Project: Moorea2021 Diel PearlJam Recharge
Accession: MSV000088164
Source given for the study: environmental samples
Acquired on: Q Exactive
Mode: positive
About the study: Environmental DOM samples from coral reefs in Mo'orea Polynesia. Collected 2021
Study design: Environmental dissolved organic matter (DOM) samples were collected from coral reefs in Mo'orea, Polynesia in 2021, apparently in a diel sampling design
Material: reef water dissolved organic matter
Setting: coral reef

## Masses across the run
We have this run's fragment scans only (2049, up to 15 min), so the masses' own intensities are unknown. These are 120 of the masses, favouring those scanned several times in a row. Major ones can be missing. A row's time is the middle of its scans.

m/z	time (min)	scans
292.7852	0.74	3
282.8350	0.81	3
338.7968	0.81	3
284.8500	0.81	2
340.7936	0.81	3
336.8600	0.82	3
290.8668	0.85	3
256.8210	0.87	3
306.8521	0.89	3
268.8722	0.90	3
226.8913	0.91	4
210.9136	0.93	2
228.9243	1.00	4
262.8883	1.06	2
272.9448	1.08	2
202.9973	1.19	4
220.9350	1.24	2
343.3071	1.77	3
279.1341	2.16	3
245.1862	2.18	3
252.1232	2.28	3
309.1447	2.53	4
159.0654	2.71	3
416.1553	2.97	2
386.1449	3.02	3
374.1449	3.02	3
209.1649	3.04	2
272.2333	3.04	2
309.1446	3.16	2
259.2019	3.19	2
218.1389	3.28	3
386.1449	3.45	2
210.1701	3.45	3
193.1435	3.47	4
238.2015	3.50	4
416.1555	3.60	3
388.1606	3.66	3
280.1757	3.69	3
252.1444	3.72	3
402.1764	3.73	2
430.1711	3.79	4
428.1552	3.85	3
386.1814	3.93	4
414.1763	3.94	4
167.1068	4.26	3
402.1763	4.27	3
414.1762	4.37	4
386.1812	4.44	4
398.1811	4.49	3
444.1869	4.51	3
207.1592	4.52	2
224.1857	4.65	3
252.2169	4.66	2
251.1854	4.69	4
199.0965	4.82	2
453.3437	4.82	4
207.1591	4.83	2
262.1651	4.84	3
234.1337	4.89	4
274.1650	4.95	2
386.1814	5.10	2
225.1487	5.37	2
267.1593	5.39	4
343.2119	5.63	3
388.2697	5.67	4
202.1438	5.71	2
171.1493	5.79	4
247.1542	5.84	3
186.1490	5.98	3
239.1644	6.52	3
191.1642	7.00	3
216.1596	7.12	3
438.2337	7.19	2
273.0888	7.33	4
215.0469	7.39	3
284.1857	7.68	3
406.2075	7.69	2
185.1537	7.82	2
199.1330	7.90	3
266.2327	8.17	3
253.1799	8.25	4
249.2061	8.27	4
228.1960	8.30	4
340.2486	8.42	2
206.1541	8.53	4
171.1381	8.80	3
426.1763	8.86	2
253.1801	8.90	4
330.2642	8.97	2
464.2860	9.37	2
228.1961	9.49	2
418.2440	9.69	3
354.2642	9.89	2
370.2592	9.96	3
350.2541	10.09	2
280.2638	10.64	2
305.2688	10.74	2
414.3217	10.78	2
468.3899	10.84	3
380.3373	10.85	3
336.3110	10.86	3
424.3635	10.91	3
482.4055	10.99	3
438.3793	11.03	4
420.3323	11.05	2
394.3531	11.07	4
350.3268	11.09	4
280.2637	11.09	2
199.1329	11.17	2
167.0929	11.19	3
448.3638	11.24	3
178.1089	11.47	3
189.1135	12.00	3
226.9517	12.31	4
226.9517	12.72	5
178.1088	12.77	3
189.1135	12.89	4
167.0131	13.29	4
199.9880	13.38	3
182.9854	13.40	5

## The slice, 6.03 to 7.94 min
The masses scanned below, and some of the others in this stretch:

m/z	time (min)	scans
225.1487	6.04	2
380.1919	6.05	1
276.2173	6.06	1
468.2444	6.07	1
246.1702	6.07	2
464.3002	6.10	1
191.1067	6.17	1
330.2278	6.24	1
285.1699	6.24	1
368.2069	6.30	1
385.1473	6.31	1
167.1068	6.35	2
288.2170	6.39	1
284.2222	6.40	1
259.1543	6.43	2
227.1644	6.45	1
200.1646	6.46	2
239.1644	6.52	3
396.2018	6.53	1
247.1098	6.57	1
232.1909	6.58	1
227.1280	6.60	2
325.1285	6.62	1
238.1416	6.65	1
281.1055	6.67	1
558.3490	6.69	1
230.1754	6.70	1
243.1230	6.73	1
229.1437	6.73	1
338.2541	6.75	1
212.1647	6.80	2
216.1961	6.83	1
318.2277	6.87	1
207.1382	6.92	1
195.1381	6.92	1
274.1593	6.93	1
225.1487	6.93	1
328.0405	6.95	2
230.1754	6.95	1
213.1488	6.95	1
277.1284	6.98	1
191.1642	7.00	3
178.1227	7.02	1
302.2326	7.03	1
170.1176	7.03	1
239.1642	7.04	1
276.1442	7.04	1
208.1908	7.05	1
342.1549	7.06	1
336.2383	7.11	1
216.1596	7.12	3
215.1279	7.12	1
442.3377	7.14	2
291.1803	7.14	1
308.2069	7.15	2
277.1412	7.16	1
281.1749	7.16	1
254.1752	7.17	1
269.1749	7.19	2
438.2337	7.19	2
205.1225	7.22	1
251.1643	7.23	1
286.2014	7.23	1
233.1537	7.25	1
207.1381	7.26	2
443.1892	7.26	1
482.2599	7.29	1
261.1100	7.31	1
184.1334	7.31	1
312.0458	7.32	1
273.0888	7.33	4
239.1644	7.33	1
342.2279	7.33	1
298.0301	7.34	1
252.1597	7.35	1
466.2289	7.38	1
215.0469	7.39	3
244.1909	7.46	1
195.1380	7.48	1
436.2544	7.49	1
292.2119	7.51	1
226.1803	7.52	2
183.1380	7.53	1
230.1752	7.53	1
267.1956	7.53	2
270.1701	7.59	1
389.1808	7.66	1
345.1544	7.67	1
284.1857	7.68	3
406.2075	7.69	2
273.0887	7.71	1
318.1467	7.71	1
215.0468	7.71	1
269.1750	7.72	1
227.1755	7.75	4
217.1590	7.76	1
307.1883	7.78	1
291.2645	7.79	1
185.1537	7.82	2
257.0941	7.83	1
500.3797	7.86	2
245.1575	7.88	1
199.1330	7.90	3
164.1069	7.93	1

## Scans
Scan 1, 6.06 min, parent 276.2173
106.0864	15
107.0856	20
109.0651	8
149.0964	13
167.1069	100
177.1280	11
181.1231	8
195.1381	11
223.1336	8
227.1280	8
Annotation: Ion formula probably C14H30NO4+.

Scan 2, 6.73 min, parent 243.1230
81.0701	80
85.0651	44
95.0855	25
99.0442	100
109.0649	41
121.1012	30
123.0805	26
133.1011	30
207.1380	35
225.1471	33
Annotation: Likely formula C12H18O5 ([M+H]+, ion C12H19O5+). Confidence 0.85.
Peak formulas, by exact mass:
133.1011 C10H13+ (loss of C2H6O5)
123.0805 C8H11O+ (loss of C4H8O4)
121.1012 C9H13+ (loss of C3H6O5)
109.0649 C7H9O+ (loss of C5H10O4)
99.0442 C5H7O2+ (loss of C7H12O3)
95.0855 C7H11+ (loss of C5H8O5)
85.0651 C5H9O+ (loss of C7H10O4)
81.0701 C6H9+ (loss of C6H10O5)

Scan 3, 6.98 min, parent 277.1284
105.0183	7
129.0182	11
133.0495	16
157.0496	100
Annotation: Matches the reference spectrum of Triethyl citrate. Formula C12H20O7, ion [M+H]+, structure CCOC(=O)CC(O)(CC(=O)OCC)C(=O)OCC.
Peak formulas, by exact mass:
157.0496 C7H9O4+ (loss of C5H12O3)
133.0495 C5H9O4+ (loss of C7H12O3)
129.0182 C5H5O4+ (loss of C7H16O3)
105.0183 C3H5O4+ (loss of C9H16O3)

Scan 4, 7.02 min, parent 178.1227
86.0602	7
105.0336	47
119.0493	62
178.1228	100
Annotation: Likely formula C11H15NO ([M+H]+, ion C11H16NO+). Confidence 1.00.
Peak formulas, by exact mass:
178.1228 C11H16NO+ precursor
119.0493 C8H7O+ (loss of C3H9N)
105.0336 C7H5O+ (loss of C4H11N)
86.0602 C4H8NO+ (loss of C7H8)

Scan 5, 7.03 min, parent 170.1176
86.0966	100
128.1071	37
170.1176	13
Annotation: Ion formula C9H16NO2+; adduct and structure open. Possibly formed in the source. Confidence 0.99.
Peak formulas, by exact mass:
170.1176 C9H16NO2+ precursor
128.1071 C7H14NO+ (loss of C2H2O)
86.0966 C5H12N+ (loss of C4H4O2)

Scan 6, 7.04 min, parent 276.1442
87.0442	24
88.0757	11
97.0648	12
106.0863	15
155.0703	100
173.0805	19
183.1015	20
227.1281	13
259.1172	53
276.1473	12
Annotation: Ion formula C12H22NO6+; adduct and structure open. Confidence 1.00.
Peak formulas, by exact mass:
276.1473 C12H22NO6+ precursor
259.1172 C12H19O6+ (loss of NH3)
183.1015 C10H15O3+ (loss of C2H7NO3)
173.0805 C8H13O4+ (loss of C4H9NO2)
155.0703 C8H11O3+ (loss of C4H11NO3)
97.0648 C6H9O+ (loss of C6H13NO5)
87.0442 C4H7O2+ (loss of C8H15NO4)

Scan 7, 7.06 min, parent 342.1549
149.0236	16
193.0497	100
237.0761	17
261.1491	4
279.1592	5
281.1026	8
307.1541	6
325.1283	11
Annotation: Likely formula C16H20O7 ([M+NH4]+, ion C16H24NO7+). Confidence 0.97.
Peak formulas, by exact mass:
325.1283 C16H21O7+ (loss of NH3)
281.1026 C14H17O6+ (loss of C2H7NO)
237.0761 C12H13O5+ (loss of C4H11NO2)
193.0497 C10H9O4+ (loss of C6H15NO3)
149.0236 C8H5O3+ (loss of C8H19NO4)
Chance of each structure for C16H20O7 [M+NH4]+:
O=C1OCCOCCOCCOCCOC(=O)c2cccc1c2 27%
O=C1OCCOCCOCCOCCOC(=O)c2ccccc21 8%
O=C1OCCOCCOCCOCCOC(=O)c2ccc1cc2 4%
something else 61%

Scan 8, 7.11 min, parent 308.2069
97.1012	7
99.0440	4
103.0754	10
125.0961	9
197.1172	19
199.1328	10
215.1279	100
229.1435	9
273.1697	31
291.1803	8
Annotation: Likely formula C14H26O6 ([M+NH4]+, ion C14H30NO6+). Confidence 1.00.
Peak formulas, by exact mass:
291.1803 C14H27O6+ (loss of NH3)
273.1697 C14H25O5+ (loss of H2O + NH3)
229.1435 C12H21O4+
215.1279 C11H19O4+
199.1328 C11H19O3+
197.1172 C11H17O3+
125.0961 C8H13O+
103.0754 C5H11O2+
99.0440 C5H7O2+
97.1012 C7H13+
Chance of each structure for C14H26O6 [M+NH4]+:
COCCOCCOC(=O)CCCCCCCC(=O)O (in silico) 13%
something else 87%

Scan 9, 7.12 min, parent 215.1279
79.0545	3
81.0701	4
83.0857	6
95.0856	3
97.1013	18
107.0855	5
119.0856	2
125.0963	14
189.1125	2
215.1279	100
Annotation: Level 3: related to the [M+H]+ ion of Azelaic acid, O=C(O)CCCCCCCC(=O)O, with +C2H2 (+26.0157 Da). Likely C11H18O4, observed as [M+H]+. The scaffold is a hypothesis.
Peak formulas, by exact mass:
215.1279 C11H19O4+ precursor
189.1125 C9H17O4+ (loss of C2H2)
125.0963 C8H13O+ (loss of C3H6O3)
119.0856 C9H11+
107.0855 C8H11+ (loss of C3H8O4)
97.1013 C7H13+ (loss of C4H6O4)
95.0856 C7H11+ (loss of C4H8O4)
83.0857 C6H11+ (loss of C5H8O4)
81.0701 C6H9+ (loss of C5H10O4)
79.0545 C6H7+ (loss of C5H12O4)

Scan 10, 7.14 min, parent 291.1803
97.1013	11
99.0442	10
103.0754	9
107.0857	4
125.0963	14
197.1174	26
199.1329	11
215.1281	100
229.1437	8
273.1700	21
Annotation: Appears at about the same time as scan 8, and the two masses fit one molecule, C14H26O6, as [M+NH4]+ there and [M+H]+ here. The ion is then C14H27O6+.
Peak formulas, by exact mass:
273.1700 C14H25O5+ (loss of H2O)
229.1437 C12H21O4+ (loss of C2H6O2)
215.1281 C11H19O4+ (loss of C3H8O2)
199.1329 C11H19O3+ (loss of C3H8O3)
197.1174 C11H17O3+
125.0963 C8H13O+ (loss of C6H14O5)
107.0857 C8H11+
103.0754 C5H11O2+ (loss of C9H16O4)
99.0442 C5H7O2+ (loss of C9H20O4)
97.1013 C7H13+ (loss of C7H14O6)

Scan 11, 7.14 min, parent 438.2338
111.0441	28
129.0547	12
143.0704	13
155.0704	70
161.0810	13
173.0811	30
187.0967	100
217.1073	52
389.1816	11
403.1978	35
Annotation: Likely formula C19H32O10 ([M+NH4]+, ion C19H36NO10+). Confidence 0.98.
Peak formulas, by exact mass:
403.1978 C19H31O9+ (loss of H2O + NH3)
389.1816 C18H29O9+
217.1073 C10H17O5+
187.0967 C9H15O4+
173.0811 C8H13O4+
161.0810 C7H13O4+
155.0704 C8H11O3+
143.0704 C7H11O3+
129.0547 C6H9O3+
111.0441 C6H7O2+

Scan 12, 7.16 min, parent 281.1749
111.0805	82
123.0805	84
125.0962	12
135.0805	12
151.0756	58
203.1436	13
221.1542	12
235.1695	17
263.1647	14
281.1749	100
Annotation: Ion formula C16H25O4+; adduct and structure open. Confidence 1.00.
Peak formulas, by exact mass:
281.1749 C16H25O4+ precursor
263.1647 C16H23O3+ (loss of H2O)
235.1695 C15H23O2+ (loss of CH2O2)
221.1542 C14H21O2+ (loss of C2H4O2)
203.1436 C14H19O+ (loss of C2H6O3)
151.0756 C9H11O2+ (loss of C7H14O2)
135.0805 C9H11O+ (loss of C7H14O3)
125.0962 C8H13O+ (loss of C8H12O3)
123.0805 C8H11O+ (loss of C8H14O3)
111.0805 C7H11O+ (loss of C9H14O3)

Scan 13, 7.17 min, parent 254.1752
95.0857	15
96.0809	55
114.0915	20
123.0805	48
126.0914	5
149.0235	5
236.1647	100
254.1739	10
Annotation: Ion formula C14H24NO3+; adduct and structure open. Confidence 1.00.
Peak formulas, by exact mass:
254.1739 C14H24NO3+ precursor
236.1647 C14H22NO2+ (loss of H2O)
126.0914 C7H12NO+ (loss of C7H12O2)
123.0805 C8H11O+ (loss of C6H13NO2)
114.0915 C6H12NO+ (loss of C8H12O2)
96.0809 C6H10N+ (loss of C8H14O3)
95.0857 C7H11+ (loss of C7H13NO3)

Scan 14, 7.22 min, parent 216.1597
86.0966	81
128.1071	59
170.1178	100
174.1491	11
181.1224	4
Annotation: [M+H]+ of C11H21NO3: Ethyl 3-(N-butylacetamido)propionate, CCCCN(CCC(=O)OCC)C(C)=O. Confidence 0.96. Likely class: Carboxylic acids and derivatives.
Peak formulas, by exact mass:
181.1224 C11H17O2+ (loss of H2O + NH3)
174.1491 C9H20NO2+ (loss of C2H2O)
170.1178 C9H16NO2+ (loss of C2H6O)
128.1071 C7H14NO+ (*CN(CCCC)C(C)=O)
86.0966 C5H12N+ (loss of C6H10O3)
Chance of each structure for C11H21NO3 [M+H]+:
Ethyl 3-(N-butylacetamido)propionate, CCCCN(CCC(=O)OCC)C(C)=O 96%
something else 4%

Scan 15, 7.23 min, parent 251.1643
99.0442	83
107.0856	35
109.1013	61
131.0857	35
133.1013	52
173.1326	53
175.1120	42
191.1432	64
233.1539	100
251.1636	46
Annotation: Ion formula C15H23O3+; adduct and structure open. Confidence 1.00.
Peak formulas, by exact mass:
251.1636 C15H23O3+ precursor
233.1539 C15H21O2+ (loss of H2O)
191.1432 C13H19O+ (loss of C2H4O2)
175.1120 C12H15O+ (loss of C3H8O2)
173.1326 C13H17+ (loss of C2H6O3)
133.1013 C10H13+ (loss of C5H10O3)
131.0857 C10H11+ (loss of C5H12O3)
109.1013 C8H13+ (loss of C7H10O3)
107.0856 C8H11+ (loss of C7H12O3)
99.0442 C5H7O2+ (loss of C10H16O)

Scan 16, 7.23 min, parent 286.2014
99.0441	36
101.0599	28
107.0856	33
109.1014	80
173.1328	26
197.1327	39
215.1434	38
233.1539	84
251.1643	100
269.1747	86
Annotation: Likely formula C15H24O4 ([M+NH4]+, ion C15H28NO4+). Confidence 0.96.
Peak formulas, by exact mass:
269.1747 C15H25O4+ (loss of NH3)
251.1643 C15H23O3+ (loss of H2O + NH3)
233.1539 C15H21O2+ (loss of 2 H2O + NH3)
215.1434 C15H19O+
197.1327 C15H17+
173.1328 C13H17+
109.1014 C8H13+ (loss of C7H15NO4)
107.0856 C8H11+ (loss of C7H17NO4)
101.0599 C5H9O2+ (loss of C10H19NO2)
99.0441 C5H7O2+ (loss of C10H21NO2)

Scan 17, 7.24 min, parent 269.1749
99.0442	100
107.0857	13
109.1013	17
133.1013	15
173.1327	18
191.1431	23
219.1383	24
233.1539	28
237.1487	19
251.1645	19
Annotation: Elutes with scan 16, and together they fit one molecule, C15H24O4, as [M+NH4]+ there and [M+H]+ here. The ion is then C15H25O4+.
Peak formulas, by exact mass:
251.1645 C15H23O3+ (loss of H2O)
237.1487 C14H21O3+ (loss of CH4O)
233.1539 C15H21O2+ (loss of 2 H2O)
219.1383 C14H19O2+
191.1431 C13H19O+ (loss of C2H6O3)
173.1327 C13H17+
133.1013 C10H13+ (loss of C5H12O4)
109.1013 C8H13+ (loss of C7H12O4)
107.0857 C8H11+ (loss of C7H14O4)
99.0442 C5H7O2+ (loss of C10H18O2)

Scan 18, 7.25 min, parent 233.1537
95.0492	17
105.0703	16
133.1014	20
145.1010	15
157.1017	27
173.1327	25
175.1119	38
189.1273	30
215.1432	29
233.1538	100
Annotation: Elutes with scan 16, and together they fit one molecule, C15H24O4, as [M+NH4]+ there and [M+H-2H2O]+ here. So this ion is probably C15H21O2+.
Peak formulas, by exact mass:
233.1538 C15H21O2+ precursor
215.1432 C15H19O+ (loss of H2O)
189.1273 C13H17O+ (loss of C2H4O)
175.1119 C12H15O+ (loss of C3H6O)
173.1327 C13H17+ (loss of C2H4O2)
157.1017 C12H13+ (loss of C3H8O2)
145.1010 C11H13+ (loss of C4H8O2)
133.1014 C10H13+ (loss of C5H8O2)
105.0703 C8H9+ (loss of C7H12O2)
95.0492 C6H7O+ (loss of C9H14O)

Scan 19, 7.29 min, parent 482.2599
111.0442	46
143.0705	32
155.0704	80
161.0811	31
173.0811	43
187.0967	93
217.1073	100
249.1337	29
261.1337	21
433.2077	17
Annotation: Likely formula C21H36O11 ([M+NH4]+, ion C21H40NO11+). Confidence 0.95.
Peak formulas, by exact mass:
433.2077 C20H33O10+
261.1337 C12H21O6+
249.1337 C11H21O6+
217.1073 C10H17O5+
187.0967 C9H15O4+
173.0811 C8H13O4+
161.0811 C7H13O4+
155.0704 C8H11O3+
143.0705 C7H11O3+
111.0442 C6H7O2+

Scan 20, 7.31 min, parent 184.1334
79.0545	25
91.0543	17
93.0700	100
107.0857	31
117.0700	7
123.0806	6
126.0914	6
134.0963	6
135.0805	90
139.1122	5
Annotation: Ion formula C10H18NO2+; adduct and structure open. Confidence 0.99.
Peak formulas, by exact mass:
139.1122 C9H15O+ (loss of CH3NO)
135.0805 C9H11O+
134.0963 C9H12N+
126.0914 C7H12NO+ (loss of C3H6O)
123.0806 C8H11O+ (loss of C2H7NO)
117.0700 C9H9+
107.0857 C8H11+ (loss of C2H7NO2)
93.0700 C7H9+ (loss of C3H9NO2)
91.0543 C7H7+
79.0545 C6H7+ (loss of C4H11NO2)

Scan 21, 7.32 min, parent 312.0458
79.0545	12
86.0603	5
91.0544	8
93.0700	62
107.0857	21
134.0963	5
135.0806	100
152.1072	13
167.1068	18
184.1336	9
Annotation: By mass alone: 107.0857 C8H11+, 93.0700 C7H9+, 91.0544 C7H7+, 86.0603 C4H8NO+, 79.0545 C6H7+. Tentative formulas, best first: C14H15ClNO3S+ 0.26; C13H15NO4PS+ 0.10. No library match.

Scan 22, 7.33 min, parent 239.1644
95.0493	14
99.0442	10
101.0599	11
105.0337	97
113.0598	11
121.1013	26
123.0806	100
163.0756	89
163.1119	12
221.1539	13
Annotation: Ion formula C14H23O3+; adduct and structure open. Confidence 1.00.
Peak formulas, by exact mass:
221.1539 C14H21O2+ (loss of H2O)
163.1119 C11H15O+ (loss of C3H8O2)
123.0806 C8H11O+ (loss of C6H12O2)
121.1013 C9H13+ (loss of C5H10O3)
113.0598 C6H9O2+ (loss of C8H14O)
105.0337 C7H5O+
101.0599 C5H9O2+ (loss of C9H14O)
99.0442 C5H7O2+ (loss of C9H16O)
95.0493 C6H7O+ (loss of C8H16O2)

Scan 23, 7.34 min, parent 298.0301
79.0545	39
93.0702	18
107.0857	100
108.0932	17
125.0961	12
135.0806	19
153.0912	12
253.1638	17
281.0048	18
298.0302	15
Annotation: Mass differences fit NH3 to 281.0048. By mass alone: 93.0702 C7H9+, 79.0545 C6H7+. No formula scored well. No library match.

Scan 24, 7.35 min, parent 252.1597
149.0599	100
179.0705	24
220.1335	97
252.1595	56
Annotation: Likely formula C14H21NO3 ([M+H]+, ion C14H22NO3+). Confidence 1.00.
Peak formulas, by exact mass:
252.1595 C14H22NO3+ precursor
220.1335 C13H18NO2+ (loss of CH4O)
179.0705 C10H11O3+ (loss of C4H11N)
149.0599 C9H9O2+ (loss of C5H13NO)
Chance of each structure for C14H21NO3 [M+H]+:
CCN(CC)C(=O)c1cccc(C(OC)OC)c1 (in silico) 14%
N,N-diethyl-4-methoxy-3-(methoxymethyl)benzamide, CCN(CC)C(=O)c1ccc(OC)c(COC)c1 4%
something else 82%

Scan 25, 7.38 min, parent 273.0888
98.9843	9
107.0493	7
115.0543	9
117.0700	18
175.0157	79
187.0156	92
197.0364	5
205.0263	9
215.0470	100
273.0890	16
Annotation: Ion formula probably C14H18KO3+. This ion alone may not settle the call. Confidence 0.90.
Peak formulas, by exact mass:
273.0890 C14H18KO3+ precursor
215.0470 C11H12KO2+ (loss of C3H6O)
205.0263 C9H10KO3+ (loss of C5H8)
197.0364 C11H10KO+ (loss of C3H8O2)
187.0156 C9H8KO2+ (loss of C5H10O)
175.0157 C8H8KO2+ (loss of C6H10O)
117.0700 C9H9+ (loss of C5H9KO3)
115.0543 C9H7+ (loss of C5H11KO3)
107.0493 C7H7O+ (loss of C7H11KO2)
98.9843 C2H4KO2+ (loss of C12H14O)

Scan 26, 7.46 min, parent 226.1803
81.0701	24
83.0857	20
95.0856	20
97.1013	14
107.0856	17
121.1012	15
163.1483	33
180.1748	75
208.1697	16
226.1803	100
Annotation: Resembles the [M+H-H2O]+ spectrum of Brassylic acid (O=C(O)CCCCCCCCCCCC(=O)O, m/z 227.1642); the precursor differs by +HN -O. Ion formula C13H24NO2+. Likely change: O replaced by NH (such as acid to amide). The formula is firmer than the structure.
Peak formulas, by exact mass:
226.1803 C13H24NO2+ precursor
208.1697 C13H22NO+ (loss of H2O)
180.1748 C12H22N+ (loss of CH2O2)
163.1483 C12H19+ (loss of CH5NO2)
121.1012 C9H13+ (loss of C4H11NO2)
107.0856 C8H11+ (loss of C5H13NO2)
97.1013 C7H13+ (loss of C6H11NO2)
95.0856 C7H11+ (loss of C6H13NO2)
83.0857 C6H11+ (loss of C7H13NO2)
81.0701 C6H9+ (loss of C7H15NO2)

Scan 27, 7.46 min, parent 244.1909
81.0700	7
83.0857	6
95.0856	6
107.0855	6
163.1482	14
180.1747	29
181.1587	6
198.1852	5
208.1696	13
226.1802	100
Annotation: Likely formula C13H25NO3 ([M+H]+, ion C13H26NO3+). Confidence 0.99.
Peak formulas, by exact mass:
226.1802 C13H24NO2+ (loss of H2O)
208.1696 C13H22NO+ (loss of 2 H2O)
198.1852 C12H24NO+ (loss of CH2O2)
181.1587 C12H21O+ (loss of CH5NO2)
180.1747 C12H22N+ (loss of CH2O2 + H2O)
163.1482 C12H19+
107.0855 C8H11+
95.0856 C7H11+ (loss of C6H15NO3)
83.0857 C6H11+ (loss of C7H15NO3)
81.0700 C6H9+ (loss of C7H17NO3)
Chance of each structure for C13H25NO3 [M+H]+:
13-amino-13-oxotridecanoic acid, NC(=O)CCCCCCCCCCCC(=O)O (in silico) 21%
something else 79%

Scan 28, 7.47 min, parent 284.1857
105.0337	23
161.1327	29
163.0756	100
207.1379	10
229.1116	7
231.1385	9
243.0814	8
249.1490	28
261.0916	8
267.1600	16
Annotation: Likely formula C15H22O4 ([M+NH4]+, ion C15H26NO4+). Confidence 0.95.
Peak formulas, by exact mass:
267.1600 C15H23O4+ (loss of NH3)
249.1490 C15H21O3+ (loss of H2O + NH3)
231.1385 C15H19O2+ (loss of 2 H2O + NH3)
207.1379 C13H19O2+ (loss of C2H7NO2)
161.1327 C12H17+ (loss of C3H9NO4)
105.0337 C7H5O+

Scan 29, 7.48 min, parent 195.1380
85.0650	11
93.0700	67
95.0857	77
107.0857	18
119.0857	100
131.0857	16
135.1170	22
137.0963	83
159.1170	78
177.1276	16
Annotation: Ion formula C12H19O2+; adduct and structure open. Confidence 1.00.
Peak formulas, by exact mass:
177.1276 C12H17O+ (loss of H2O)
159.1170 C12H15+ (loss of 2 H2O)
137.0963 C9H13O+ (loss of C3H6O)
135.1170 C10H15+ (loss of C2H4O2)
131.0857 C10H11+
119.0857 C9H11+ (loss of C3H8O2)
107.0857 C8H11+ (loss of C4H8O2)
95.0857 C7H11+ (loss of C5H8O2)
93.0700 C7H9+ (loss of C5H10O2)
85.0650 C5H9O+ (loss of C7H10O)

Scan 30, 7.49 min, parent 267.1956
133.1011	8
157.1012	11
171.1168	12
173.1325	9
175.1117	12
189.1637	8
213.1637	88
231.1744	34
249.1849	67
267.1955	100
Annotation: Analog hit: aphidicolin | CC1(CO)C(O)CCC2(C)C1CCC1CC3CC12CCC3(O)CO | [M+H-H2O]+ | delta -54.0470 | -C4H6. That gives C16H27O3+. The formula is firmer than the structure.
Peak formulas, by exact mass:
267.1955 C16H27O3+ precursor
249.1849 C16H25O2+ (loss of H2O)
231.1744 C16H23O+ (loss of 2 H2O)
213.1637 C16H21+ (loss of 3 H2O)
173.1325 C13H17+
171.1168 C13H15+
133.1011 C10H13+ (loss of C6H14O3)

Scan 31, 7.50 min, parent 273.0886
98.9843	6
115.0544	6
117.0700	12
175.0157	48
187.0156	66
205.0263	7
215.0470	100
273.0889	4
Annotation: Ion formula probably C12H18O5P+. Confidence 0.78.
Peak formulas, by exact mass:
273.0889 C12H18O5P+ precursor
215.0470 C9H12O4P+ (loss of C3H6O)
205.0263 C7H10O5P+ (loss of C5H8)
187.0156 C7H8O4P+ (loss of C5H10O)
175.0157 C6H8O4P+ (loss of C6H10O)
117.0700 C9H9+ (loss of C3H9O5P)
115.0544 C9H7+
98.9843 H4O4P+ (loss of C12H14O)

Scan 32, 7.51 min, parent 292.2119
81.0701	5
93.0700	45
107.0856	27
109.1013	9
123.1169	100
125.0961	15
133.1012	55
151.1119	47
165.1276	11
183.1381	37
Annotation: Ion formula C14H30NO5+; adduct and structure open. Confidence 0.96.
Peak formulas, by exact mass:
183.1381 C11H19O2+
165.1276 C11H17O+
151.1119 C10H15O+
133.1012 C10H13+
125.0961 C8H13O+
123.1169 C9H15+
109.1013 C8H13+
107.0856 C8H11+
93.0700 C7H9+
81.0701 C6H9+

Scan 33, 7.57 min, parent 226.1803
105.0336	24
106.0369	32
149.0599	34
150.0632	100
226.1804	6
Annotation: Comes out with scan 27, and the two masses fit one molecule, C13H25NO3, as [M+H]+ there and [M+H-H2O]+ here. The ion is then C13H24NO2+.

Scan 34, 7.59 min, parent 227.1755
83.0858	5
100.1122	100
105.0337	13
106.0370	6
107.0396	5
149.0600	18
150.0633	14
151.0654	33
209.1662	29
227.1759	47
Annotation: Likely formula C12H22N2O2 ([M+H]+, ion C12H23N2O2+). Confidence 0.87.
Peak formulas, by exact mass:
227.1759 C12H23N2O2+ precursor
105.0337 C7H5O+
100.1122 C6H14N+ (loss of C6H9NO2)
83.0858 C6H11+ (loss of C6H12N2O2)

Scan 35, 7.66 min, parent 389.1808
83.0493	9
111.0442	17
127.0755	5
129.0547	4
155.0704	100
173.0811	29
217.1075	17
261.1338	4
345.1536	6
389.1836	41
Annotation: Tentatively 1,4,7,14,17-pentaoxacyclotricosane-8,13,18,23-tetrone, O=C1CCCCC(=O)OCCOC(=O)CCCCC(=O)OCCOCCO1 (C18H28O9, [M+H]+). Confidence 0.64.
Peak formulas, by exact mass:
389.1836 C18H29O9+ precursor
261.1338 C12H21O6+ (loss of C6H8O3)
217.1075 C10H17O5+ (loss of C8H12O4)
173.0811 C8H13O4+
155.0704 C8H11O3+
129.0547 C6H9O3+
127.0755 C7H11O2+
111.0442 C6H7O2+
83.0493 C5H7O+
Chance of each structure for C18H28O9 [M+H]+:
1,4,7,14,17-pentaoxacyclotricosane-8,13,18,23-tetrone, O=C1CCCCC(=O)OCCOC(=O)CCCCC(=O)OCCOCCO1 64%
something else 36%

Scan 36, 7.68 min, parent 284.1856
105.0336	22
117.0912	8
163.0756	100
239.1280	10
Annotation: Ion formula probably C15H26NO4+. Much of the strong signal is not assigned to this ion.

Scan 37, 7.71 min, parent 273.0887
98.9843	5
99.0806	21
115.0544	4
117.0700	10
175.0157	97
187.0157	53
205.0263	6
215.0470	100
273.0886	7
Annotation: Ion formula probably C12H18O5P+. Confidence 0.78.
Peak formulas, by exact mass:
273.0886 C12H18O5P+ precursor
215.0470 C9H12O4P+ (loss of C3H6O)
205.0263 C7H10O5P+ (loss of C5H8)
187.0157 C7H8O4P+ (loss of C5H10O)
175.0157 C6H8O4P+ (loss of C6H10O)
117.0700 C9H9+ (loss of C3H9O5P)
115.0544 C9H7+
99.0806 C6H11O+ (loss of C6H7O4P)
98.9843 H4O4P+ (loss of C12H14O)

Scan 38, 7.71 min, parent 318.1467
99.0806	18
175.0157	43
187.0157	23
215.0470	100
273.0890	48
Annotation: Mass differences fit C2H7N to 273.0890. Tentative formulas, best first: C14H25NO5P+ 0.53. Top candidate: [M+H]+ of C14H24NO5P. If C14H25NO5P+: assigned ions: 273.0890 C12H18O5P+, 215.0470 C9H12O4P+, 187.0157 C7H8O4P+, 175.0157 C6H8O4P+, 99.0806 C6H11O+. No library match.

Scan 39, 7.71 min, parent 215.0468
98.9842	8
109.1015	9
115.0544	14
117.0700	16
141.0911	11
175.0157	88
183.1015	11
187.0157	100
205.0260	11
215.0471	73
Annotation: Likely formula C9H11O4P ([M+H]+, ion C9H12O4P+). Confidence 0.88.
Peak formulas, by exact mass:
215.0471 C9H12O4P+ precursor
187.0157 C7H8O4P+ (loss of C2H4)
175.0157 C6H8O4P+ (loss of C3H4)
117.0700 C9H9+ (loss of H3PO4)
115.0544 C9H7+
98.9842 H4O4P+ (loss of C9H8)

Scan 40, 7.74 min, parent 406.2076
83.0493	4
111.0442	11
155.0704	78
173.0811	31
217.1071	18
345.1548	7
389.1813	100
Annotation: Comes out with scan 35, and the two masses fit one molecule, C18H28O9, as [M+H]+ there and [M+NH4]+ here. Tentatively 1,4,7,14,17-pentaoxacyclotricosane-8,13,18,23-tetrone, O=C1CCCCC(=O)OCCOC(=O)CCCCC(=O)OCCOCCO1 (C18H28O9, [M+NH4]+). Confidence 0.64.
Peak formulas, by exact mass:
389.1813 C18H29O9+ (loss of NH3)
345.1548 C16H25O8+ (loss of C2H7NO)
217.1071 C10H17O5+ (loss of C8H15NO4)
173.0811 C8H13O4+
155.0704 C8H11O3+
111.0442 C6H7O2+
83.0493 C5H7O+
Chance of each structure for C18H28O9 [M+NH4]+:
1,4,7,14,17-pentaoxacyclotricosane-8,13,18,23-tetrone, O=C1CCCCC(=O)OCCOC(=O)CCCCC(=O)OCCOCCO1 64%
something else 36%

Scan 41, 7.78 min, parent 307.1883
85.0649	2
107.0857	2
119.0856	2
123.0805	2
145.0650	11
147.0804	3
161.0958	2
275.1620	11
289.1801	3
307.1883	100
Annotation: Ion formula probably C16H28NaO4+. This ion alone may not settle the call. Confidence 0.77.
Peak formulas, by exact mass:
307.1883 C16H28NaO4+ precursor
275.1620 C15H24NaO3+ (loss of CH4O)
161.0958 C11H13O+
147.0804 C10H11O+
145.0650 C10H9O+
123.0805 C8H11O+ (loss of C8H17NaO3)
119.0856 C9H11+
107.0857 C8H11+
85.0649 C5H9O+

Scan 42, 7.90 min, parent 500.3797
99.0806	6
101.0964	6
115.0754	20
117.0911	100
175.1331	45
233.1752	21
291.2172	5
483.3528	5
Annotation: Likely PPG (8), CC(O)COC(C)COC(C)COC(C)COC(C)COC(C)COC(C)COC(C)CO (C24H50O9, [M+NH4]+). Confidence 0.77. Likely class: Organooxygen compounds.
Peak formulas, by exact mass:
483.3528 C24H51O9+ (loss of NH3)
233.1752 C12H25O4+
175.1331 C9H19O3+
117.0911 C6H13O2+
115.0754 C6H11O2+
101.0964 C6H13O+
99.0806 C6H11O+
Chance of each structure for C24H50O9 [M+NH4]+:
PPG (8), CC(O)COC(C)COC(C)COC(C)COC(C)COC(C)COC(C)COC(C)CO 77%
OCCCOCCCOCCCOCCCOCCCOCCCOCCCOCCCO 5%
CC(O)COC(C)COC(C)COC(C)COCC(C)OCC(C)OCC(C)OCC(C)O 4%
something else 14%

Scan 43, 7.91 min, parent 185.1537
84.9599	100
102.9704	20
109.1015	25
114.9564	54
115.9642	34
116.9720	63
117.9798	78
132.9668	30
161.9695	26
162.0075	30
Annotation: Likely formula C11H20O2 ([M+H]+, ion C11H21O2+). Much of the strong signal is not assigned to this ion.

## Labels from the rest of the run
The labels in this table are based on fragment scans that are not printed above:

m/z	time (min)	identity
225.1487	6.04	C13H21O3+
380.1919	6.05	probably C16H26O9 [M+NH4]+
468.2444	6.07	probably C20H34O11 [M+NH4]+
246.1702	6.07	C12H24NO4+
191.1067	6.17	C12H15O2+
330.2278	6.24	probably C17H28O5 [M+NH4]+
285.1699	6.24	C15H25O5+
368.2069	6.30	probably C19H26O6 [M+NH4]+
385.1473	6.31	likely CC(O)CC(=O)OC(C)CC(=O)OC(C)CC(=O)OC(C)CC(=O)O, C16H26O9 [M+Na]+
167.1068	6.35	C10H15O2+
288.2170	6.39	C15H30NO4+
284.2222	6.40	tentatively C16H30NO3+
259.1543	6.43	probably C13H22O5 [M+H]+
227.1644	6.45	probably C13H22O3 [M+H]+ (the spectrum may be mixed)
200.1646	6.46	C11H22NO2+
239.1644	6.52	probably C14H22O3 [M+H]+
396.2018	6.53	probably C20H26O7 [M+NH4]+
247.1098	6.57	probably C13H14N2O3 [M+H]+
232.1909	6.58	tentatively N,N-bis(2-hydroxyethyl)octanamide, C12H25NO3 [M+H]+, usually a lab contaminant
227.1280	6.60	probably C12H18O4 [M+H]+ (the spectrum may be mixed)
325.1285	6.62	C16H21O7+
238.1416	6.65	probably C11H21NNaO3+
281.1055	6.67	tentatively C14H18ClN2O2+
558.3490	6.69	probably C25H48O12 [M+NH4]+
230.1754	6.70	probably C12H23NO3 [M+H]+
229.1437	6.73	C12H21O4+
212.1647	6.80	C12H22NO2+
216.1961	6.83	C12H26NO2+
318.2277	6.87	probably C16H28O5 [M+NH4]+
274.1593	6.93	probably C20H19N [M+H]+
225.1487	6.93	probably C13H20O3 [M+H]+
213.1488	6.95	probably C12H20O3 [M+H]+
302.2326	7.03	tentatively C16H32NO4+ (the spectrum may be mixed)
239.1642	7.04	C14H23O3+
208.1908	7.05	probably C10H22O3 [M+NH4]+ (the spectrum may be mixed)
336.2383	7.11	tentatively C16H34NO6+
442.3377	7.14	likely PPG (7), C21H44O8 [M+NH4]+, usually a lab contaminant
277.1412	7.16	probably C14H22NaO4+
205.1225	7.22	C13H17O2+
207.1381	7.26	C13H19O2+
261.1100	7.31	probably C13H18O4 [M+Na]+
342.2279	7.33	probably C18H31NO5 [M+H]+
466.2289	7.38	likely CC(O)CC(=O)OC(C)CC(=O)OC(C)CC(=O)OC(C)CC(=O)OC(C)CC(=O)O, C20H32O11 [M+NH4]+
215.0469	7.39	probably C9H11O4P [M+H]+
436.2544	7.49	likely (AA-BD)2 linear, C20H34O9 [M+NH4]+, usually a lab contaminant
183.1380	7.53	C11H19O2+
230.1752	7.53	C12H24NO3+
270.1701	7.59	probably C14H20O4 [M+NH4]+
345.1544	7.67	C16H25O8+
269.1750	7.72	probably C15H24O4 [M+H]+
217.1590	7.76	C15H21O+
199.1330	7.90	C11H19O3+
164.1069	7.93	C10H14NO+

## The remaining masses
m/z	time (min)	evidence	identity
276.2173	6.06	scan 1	tentatively C14H30NO4+
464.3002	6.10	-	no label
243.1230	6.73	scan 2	probably C12H18O5 [M+H]+
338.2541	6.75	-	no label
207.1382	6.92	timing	probably [M+H-H2O]+ of the molecule that gives 225.1487 (C13H20O3)
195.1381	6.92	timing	probably [M+H-H2O]+ of the molecule that gives 213.1488 (C12H20O3)
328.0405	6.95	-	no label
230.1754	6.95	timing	probably [M+NH4]+ of the molecule that gives 213.1488 (C12H20O3)
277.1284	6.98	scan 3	putatively Triethyl citrate, C12H20O7 [M+H]+, usually a lab contaminant
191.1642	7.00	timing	probably [M+H]+ of the molecule that gives 208.1908 (C10H22O3)
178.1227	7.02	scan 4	probably C11H15NO [M+H]+
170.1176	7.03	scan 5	C9H16NO2+
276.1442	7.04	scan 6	C12H22NO6+
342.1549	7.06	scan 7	probably C16H20O7 [M+NH4]+
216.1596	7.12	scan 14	Ethyl 3-(N-butylacetamido)propionate, C11H21NO3 [M+H]+
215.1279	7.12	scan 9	probably C11H18O4 [M+H]+
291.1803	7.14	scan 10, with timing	probably [M+H]+ of the molecule that gives 308.2069 (C14H26O6)
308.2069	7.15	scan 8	probably C14H26O6 [M+NH4]+
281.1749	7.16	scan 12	C16H25O4+
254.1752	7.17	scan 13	C14H24NO3+
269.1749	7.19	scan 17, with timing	probably [M+H]+ of the molecule that gives 286.2014 (C15H24O4)
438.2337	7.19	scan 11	probably C19H32O10 [M+NH4]+
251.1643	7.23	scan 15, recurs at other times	C15H23O3+ (perhaps background, or a peak's tail)
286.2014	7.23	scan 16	probably C15H24O4 [M+NH4]+
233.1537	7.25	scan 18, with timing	probably [M+H-2H2O]+ of the molecule that gives 286.2014 (C15H24O4)
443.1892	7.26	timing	probably [M+Na]+ of the molecule that gives 438.2337 (C19H32O10)
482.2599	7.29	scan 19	probably C21H36O11 [M+NH4]+
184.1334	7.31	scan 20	C10H18NO2+
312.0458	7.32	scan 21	no label
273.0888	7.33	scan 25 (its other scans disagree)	tentatively C14H18KO3+
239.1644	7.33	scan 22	C14H23O3+
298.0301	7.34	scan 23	no label
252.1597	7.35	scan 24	probably C14H21NO3 [M+H]+
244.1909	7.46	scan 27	probably C13H25NO3 [M+H]+
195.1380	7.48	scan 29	C12H19O2+
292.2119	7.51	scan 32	C14H30NO5+
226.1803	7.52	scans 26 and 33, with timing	probably [M+H-H2O]+ of the molecule that gives 244.1909 (C13H25NO3)
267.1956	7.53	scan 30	C16H27O3+
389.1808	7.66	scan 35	tentatively 1,4,7,14,17-pentaoxacyclotricosane-8,13,18,23-tetrone, C18H28O9 [M+H]+, usually a lab contaminant
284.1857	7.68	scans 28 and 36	probably C15H22O4 [M+NH4]+
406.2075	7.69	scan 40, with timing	probably [M+NH4]+ of the molecule that gives 389.1808 (C18H28O9), usually a lab contaminant
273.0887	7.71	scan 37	tentatively C12H18O5P+
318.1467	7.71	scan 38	no label
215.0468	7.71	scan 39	probably C9H11O4P [M+H]+
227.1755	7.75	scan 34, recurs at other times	probably C12H22N2O2 [M+H]+ (perhaps background, or a peak's tail)
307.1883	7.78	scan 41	tentatively C16H28NaO4+
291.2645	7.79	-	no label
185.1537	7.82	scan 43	probably C11H20O2 [M+H]+ (the spectrum may be mixed)
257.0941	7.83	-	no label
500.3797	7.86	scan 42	likely PPG (8), C24H50O9 [M+NH4]+, usually a lab contaminant
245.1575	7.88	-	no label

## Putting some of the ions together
- At 6.93 min, 2 masses probably come from one molecule, C13H20O3: 225.1487 [M+H]+ and 207.1382 [M+H-H2O]+.
- At 6.95 min, 3 masses probably come from one molecule, C12H20O3: 213.1488 [M+H]+, 230.1754 [M+NH4]+ and 195.1381 [M+H-H2O]+.
- At 7.05 min, 2 masses probably come from one molecule, C10H22O3: 208.1908 [M+NH4]+ and 191.1642 [M+H]+.
- At 7.15 min, 2 masses probably come from one molecule, C14H26O6: 308.2069 [M+NH4]+ and 291.1803 [M+H]+.
- At 7.19 min, 2 masses probably come from one molecule, C19H32O10: 438.2337 [M+NH4]+ and 443.1892 [M+Na]+.
- At 7.23 min, 3 masses probably come from one molecule, C15H24O4: 286.2014 [M+NH4]+, 269.1749 [M+H]+ and 233.1537 [M+H-2H2O]+.
- At 7.46 min, 2 masses probably come from one molecule, C13H25NO3: 244.1909 [M+H]+ and 226.1803 [M+H-H2O]+.
- At 7.66 min, 2 masses probably come from one molecule, tentatively 1,4,7,14,17-pentaoxacyclotricosane-8,13,18,23-tetrone (C18H28O9), usually a lab contaminant: 389.1808 [M+H]+ and 406.2075 [M+NH4]+.